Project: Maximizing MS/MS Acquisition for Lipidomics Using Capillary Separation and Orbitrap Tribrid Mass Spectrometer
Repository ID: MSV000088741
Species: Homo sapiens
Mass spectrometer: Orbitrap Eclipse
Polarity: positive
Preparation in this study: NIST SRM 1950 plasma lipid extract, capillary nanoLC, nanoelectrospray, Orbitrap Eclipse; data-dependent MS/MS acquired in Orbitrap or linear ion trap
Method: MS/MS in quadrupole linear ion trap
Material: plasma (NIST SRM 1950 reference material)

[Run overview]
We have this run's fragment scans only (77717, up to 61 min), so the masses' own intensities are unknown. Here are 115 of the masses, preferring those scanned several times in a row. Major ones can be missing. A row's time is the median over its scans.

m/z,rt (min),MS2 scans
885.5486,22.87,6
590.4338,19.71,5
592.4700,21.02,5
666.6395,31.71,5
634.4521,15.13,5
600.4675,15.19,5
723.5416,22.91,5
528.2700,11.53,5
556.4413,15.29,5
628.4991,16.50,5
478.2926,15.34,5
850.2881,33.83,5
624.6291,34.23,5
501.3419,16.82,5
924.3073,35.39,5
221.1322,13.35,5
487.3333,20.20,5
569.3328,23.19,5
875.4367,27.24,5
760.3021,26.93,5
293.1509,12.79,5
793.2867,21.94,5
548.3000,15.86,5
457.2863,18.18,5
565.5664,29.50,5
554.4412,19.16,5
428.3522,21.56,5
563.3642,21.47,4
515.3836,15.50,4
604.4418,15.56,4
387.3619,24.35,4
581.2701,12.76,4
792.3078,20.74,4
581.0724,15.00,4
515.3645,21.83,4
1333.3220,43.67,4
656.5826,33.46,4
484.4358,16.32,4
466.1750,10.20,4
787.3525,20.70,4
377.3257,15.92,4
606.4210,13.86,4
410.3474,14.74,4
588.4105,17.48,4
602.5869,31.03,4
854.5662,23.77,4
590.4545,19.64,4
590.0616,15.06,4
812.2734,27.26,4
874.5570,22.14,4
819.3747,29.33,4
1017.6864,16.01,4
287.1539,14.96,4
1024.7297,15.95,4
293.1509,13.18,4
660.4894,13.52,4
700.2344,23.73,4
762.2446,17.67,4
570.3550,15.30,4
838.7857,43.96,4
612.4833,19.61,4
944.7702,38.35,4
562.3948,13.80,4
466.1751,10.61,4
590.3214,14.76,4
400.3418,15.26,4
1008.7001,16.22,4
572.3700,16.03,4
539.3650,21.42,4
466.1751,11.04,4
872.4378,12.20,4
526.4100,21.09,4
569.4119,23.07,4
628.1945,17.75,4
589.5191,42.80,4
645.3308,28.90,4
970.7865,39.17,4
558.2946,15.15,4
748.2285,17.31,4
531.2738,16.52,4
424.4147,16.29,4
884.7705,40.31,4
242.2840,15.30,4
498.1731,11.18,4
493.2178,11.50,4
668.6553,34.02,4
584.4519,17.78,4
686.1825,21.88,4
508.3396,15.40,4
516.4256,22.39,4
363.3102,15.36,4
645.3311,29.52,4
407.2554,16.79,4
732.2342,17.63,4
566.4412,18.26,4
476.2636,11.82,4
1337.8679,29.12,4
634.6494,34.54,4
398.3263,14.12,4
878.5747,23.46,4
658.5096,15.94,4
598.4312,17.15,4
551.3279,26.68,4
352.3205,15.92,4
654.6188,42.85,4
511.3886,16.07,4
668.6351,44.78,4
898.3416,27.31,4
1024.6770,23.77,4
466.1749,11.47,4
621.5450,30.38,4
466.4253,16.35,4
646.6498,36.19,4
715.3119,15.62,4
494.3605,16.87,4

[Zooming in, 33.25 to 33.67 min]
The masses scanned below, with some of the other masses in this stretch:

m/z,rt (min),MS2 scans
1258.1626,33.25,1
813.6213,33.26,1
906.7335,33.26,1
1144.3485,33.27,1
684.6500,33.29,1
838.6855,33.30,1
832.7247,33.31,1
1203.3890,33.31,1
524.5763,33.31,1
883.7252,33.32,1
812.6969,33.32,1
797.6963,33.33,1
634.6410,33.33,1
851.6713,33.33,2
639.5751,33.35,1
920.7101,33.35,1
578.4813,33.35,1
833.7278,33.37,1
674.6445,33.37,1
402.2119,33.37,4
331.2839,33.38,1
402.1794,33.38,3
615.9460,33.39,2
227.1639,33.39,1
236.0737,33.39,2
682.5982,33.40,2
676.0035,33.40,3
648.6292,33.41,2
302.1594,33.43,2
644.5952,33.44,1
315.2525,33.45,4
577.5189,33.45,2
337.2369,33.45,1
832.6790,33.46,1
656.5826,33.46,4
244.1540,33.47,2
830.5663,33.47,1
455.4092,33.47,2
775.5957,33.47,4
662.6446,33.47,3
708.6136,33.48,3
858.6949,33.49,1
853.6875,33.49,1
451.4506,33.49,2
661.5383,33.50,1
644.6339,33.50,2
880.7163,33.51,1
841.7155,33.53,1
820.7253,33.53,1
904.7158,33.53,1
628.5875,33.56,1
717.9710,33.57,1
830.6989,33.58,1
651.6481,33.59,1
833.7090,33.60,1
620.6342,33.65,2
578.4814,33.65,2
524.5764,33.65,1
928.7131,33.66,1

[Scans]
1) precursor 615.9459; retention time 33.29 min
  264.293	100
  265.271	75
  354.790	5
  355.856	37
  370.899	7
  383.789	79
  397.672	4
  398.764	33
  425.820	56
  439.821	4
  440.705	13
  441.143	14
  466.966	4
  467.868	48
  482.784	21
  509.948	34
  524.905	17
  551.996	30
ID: Likely inorganic or metal-containing ion. Estimated probability 0.65.

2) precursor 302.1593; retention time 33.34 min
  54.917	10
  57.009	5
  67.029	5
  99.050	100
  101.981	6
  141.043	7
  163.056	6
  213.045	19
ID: Ion formula C14H24NO6+; adduct and structure open. A better scan would help confirm this. Some main peaks are unassigned, so the spectrum may be mixed.

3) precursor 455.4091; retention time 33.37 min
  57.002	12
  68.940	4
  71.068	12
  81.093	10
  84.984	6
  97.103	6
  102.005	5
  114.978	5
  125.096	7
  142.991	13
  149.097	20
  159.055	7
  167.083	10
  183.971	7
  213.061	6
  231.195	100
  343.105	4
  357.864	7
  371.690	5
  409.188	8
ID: Ion formula probably C28H55O4+. Estimated probability 0.80.
Peaks:
m/z 125.096 C8H13O+
m/z 231.195 C13H27O3+

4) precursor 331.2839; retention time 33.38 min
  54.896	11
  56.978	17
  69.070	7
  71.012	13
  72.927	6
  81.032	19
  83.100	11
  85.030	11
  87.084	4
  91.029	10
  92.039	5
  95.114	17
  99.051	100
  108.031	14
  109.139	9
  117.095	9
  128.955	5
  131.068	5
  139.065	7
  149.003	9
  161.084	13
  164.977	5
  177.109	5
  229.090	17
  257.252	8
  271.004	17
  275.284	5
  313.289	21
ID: Formula: undetermined. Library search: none.

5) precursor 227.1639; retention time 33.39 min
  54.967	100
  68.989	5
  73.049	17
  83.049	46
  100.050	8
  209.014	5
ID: Formula: undetermined. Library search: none.

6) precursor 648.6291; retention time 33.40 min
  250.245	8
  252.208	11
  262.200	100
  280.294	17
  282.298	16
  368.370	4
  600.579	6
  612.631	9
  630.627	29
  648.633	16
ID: Ion formula probably C42H82NO3+. A better scan would help confirm this. Some main peaks are unassigned, so the spectrum may be mixed.

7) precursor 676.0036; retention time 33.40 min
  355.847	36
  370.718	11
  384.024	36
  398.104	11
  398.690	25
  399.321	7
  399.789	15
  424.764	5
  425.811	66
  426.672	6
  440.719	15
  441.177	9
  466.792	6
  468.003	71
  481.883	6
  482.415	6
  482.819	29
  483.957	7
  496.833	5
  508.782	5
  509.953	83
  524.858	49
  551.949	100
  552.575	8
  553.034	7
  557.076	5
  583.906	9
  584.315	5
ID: Likely inorganic or metal-containing ion. Estimated probability 0.65.

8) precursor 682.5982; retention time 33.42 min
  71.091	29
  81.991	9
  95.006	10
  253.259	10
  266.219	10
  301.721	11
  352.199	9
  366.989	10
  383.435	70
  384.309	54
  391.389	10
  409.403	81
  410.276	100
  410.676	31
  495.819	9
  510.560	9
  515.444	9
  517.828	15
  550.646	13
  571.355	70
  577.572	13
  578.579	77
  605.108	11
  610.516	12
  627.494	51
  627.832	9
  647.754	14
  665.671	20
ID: Ion formula C41H80NO6+; adduct and structure open. A better scan would help confirm this. Some main peaks are unassigned, so the spectrum may be mixed.

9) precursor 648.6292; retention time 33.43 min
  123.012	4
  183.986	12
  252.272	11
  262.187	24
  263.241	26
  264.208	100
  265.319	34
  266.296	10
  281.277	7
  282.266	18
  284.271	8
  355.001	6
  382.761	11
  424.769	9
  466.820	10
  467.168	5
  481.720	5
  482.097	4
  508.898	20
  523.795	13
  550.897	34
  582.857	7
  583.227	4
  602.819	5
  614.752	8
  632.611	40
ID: Ion formula probably C42H82NO3+. Some main peaks are unassigned, so the spectrum may be mixed.

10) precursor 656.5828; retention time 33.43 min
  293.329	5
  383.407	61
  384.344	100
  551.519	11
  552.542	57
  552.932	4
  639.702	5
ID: Ion formula probably C39H78NO6+.

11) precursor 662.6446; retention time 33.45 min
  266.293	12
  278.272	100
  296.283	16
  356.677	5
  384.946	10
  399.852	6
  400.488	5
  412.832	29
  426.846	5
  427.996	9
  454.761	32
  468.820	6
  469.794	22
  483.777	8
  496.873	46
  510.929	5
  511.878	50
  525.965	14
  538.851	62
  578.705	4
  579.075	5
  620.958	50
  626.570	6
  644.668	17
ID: Likely inorganic or metal-containing ion. Estimated probability 0.65.

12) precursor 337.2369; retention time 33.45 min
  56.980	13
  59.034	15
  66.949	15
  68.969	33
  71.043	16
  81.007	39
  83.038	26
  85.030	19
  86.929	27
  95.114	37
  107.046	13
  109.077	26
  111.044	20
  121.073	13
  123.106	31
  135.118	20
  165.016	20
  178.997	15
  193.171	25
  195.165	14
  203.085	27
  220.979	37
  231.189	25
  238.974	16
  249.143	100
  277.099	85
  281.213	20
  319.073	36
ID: Ion formula probably C20H33O4+. A better scan would help confirm this. Some main peaks are unassigned, so the spectrum may be mixed.

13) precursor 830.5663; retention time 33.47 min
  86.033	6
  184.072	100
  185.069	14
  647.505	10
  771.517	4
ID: Ion formula probably C46H82NNaO8P+. Estimated probability 0.55.

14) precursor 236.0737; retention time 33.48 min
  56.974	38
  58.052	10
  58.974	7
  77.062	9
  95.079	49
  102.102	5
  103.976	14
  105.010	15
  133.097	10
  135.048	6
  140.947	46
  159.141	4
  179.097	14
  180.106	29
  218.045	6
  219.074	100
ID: Formula: undetermined. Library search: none.

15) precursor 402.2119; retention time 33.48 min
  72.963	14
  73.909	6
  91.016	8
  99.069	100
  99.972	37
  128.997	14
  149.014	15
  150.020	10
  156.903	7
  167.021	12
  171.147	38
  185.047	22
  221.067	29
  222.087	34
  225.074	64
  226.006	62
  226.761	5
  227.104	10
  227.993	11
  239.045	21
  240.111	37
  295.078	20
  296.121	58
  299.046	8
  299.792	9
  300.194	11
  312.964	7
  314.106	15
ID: Likely siloxane background ion. A better scan would help confirm this. Estimated probability 0.93.

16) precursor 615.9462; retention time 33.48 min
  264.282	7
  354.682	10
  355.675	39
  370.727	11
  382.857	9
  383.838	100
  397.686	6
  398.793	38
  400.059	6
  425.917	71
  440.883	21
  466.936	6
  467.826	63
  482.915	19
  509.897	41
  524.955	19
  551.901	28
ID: Likely inorganic or metal-containing ion. Estimated probability 0.65.

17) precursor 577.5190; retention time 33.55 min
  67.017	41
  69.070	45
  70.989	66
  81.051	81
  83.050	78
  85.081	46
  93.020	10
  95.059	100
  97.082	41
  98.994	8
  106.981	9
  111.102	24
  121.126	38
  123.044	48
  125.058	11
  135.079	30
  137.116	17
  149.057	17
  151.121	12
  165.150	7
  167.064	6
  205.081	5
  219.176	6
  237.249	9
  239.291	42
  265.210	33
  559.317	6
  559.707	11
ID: Formula: undetermined. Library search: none.

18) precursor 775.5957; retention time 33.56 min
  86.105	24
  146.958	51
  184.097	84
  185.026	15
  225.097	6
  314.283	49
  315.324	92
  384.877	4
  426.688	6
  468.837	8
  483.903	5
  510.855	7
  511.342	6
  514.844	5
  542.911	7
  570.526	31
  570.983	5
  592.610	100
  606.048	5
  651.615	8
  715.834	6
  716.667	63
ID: Ion formula probably C42H84N2O8P+. Estimated probability 0.64.
Peaks:
m/z 146.958 C2N2O4P+
m/z 184.097 C9H14NO3+
m/z 314.283 C22H36N+
m/z 315.324 C20H43O2+

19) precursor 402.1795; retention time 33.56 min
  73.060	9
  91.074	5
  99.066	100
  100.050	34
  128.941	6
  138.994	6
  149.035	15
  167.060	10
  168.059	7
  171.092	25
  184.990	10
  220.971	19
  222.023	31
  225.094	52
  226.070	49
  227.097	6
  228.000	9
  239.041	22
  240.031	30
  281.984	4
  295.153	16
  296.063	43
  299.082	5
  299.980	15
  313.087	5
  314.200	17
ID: Formula: undetermined. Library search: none.

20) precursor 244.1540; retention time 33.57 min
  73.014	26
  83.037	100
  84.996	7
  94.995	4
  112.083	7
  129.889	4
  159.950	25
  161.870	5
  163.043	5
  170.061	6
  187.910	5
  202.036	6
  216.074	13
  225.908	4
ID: Ion formula probably C12H22NO4+. Estimated probability 0.66.

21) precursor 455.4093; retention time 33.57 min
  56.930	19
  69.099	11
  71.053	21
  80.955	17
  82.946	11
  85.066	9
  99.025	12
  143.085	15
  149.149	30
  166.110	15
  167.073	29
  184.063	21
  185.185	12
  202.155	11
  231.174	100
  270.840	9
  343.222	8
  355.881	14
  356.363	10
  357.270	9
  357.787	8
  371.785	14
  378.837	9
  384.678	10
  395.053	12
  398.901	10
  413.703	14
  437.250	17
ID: Ion formula probably C28H55O4+. A better scan would help confirm this.

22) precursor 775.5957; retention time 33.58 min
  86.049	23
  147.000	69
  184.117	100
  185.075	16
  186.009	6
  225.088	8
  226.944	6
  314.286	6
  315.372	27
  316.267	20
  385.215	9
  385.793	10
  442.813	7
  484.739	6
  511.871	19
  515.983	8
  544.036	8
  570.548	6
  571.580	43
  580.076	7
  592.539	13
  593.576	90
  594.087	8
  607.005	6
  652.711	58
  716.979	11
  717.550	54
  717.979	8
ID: Ion formula probably C42H84N2O8P+.

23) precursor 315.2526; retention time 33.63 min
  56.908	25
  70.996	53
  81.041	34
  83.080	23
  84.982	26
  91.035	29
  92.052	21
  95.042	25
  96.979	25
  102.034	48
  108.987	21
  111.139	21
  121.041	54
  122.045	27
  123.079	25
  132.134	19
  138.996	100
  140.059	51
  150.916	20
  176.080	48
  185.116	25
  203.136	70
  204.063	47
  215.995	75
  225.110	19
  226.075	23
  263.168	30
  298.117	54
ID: Ion formula probably C18H35O4+. A better scan would help confirm this. Some main peaks are unassigned, so the spectrum may be mixed.

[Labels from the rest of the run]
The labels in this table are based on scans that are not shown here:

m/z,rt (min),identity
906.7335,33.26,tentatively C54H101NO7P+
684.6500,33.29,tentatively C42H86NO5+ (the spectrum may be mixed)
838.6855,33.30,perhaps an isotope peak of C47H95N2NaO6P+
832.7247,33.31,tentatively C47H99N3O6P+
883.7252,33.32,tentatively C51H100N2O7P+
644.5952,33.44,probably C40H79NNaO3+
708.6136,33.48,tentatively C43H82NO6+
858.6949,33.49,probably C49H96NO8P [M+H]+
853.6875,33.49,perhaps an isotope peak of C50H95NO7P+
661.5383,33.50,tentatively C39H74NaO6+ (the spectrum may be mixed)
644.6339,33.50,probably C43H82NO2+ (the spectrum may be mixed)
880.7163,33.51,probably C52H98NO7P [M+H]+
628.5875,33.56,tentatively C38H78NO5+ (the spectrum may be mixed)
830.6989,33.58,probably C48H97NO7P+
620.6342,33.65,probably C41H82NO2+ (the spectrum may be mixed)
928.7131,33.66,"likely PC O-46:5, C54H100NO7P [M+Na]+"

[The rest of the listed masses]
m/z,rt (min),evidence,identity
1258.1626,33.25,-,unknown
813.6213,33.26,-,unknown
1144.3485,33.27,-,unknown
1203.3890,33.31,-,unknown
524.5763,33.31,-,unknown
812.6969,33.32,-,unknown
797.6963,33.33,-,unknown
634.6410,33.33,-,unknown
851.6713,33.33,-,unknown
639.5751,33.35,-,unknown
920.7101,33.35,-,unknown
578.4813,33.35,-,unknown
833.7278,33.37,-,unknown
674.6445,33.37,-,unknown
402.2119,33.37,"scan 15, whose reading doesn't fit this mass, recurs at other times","unknown (perhaps background, or a peak's tail)"
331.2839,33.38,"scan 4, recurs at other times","unknown (perhaps background, or a peak's tail)"
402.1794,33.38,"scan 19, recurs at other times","unknown (perhaps background, or a peak's tail)"
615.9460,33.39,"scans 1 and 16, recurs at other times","probably an inorganic or metal-containing ion (perhaps background, or a peak's tail)"
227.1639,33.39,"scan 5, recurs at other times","unknown (perhaps background, or a peak's tail)"
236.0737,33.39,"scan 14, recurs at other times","unknown (perhaps background, or a peak's tail)"
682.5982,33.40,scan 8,probably C41H80NO6+ (the spectrum may be mixed)
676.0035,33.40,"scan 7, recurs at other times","probably an inorganic or metal-containing ion (perhaps background, or a peak's tail)"
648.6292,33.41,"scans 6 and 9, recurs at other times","tentatively C42H82NO3+ (the spectrum may be mixed) (perhaps background, or a peak's tail)"
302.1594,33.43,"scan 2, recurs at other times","probably C14H24NO6+ (the spectrum may be mixed) (perhaps background, or a peak's tail)"
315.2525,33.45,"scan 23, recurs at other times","tentatively C18H35O4+ (the spectrum may be mixed) (perhaps background, or a peak's tail)"
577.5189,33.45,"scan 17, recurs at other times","unknown (perhaps background, or a peak's tail)"
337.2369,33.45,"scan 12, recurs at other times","tentatively C20H33O4+ (the spectrum may be mixed) (perhaps background, or a peak's tail)"
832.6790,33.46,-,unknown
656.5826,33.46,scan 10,tentatively C39H78NO6+
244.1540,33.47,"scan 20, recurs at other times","tentatively C12H22NO4+ (perhaps background, or a peak's tail)"
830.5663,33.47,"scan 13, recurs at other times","tentatively C46H82NNaO8P+ (perhaps background, or a peak's tail)"
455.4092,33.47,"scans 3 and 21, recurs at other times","tentatively C28H55O4+ (perhaps background, or a peak's tail)"
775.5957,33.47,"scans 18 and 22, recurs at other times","tentatively C42H84N2O8P+ (perhaps background, or a peak's tail)"
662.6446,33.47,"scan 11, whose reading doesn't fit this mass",unknown
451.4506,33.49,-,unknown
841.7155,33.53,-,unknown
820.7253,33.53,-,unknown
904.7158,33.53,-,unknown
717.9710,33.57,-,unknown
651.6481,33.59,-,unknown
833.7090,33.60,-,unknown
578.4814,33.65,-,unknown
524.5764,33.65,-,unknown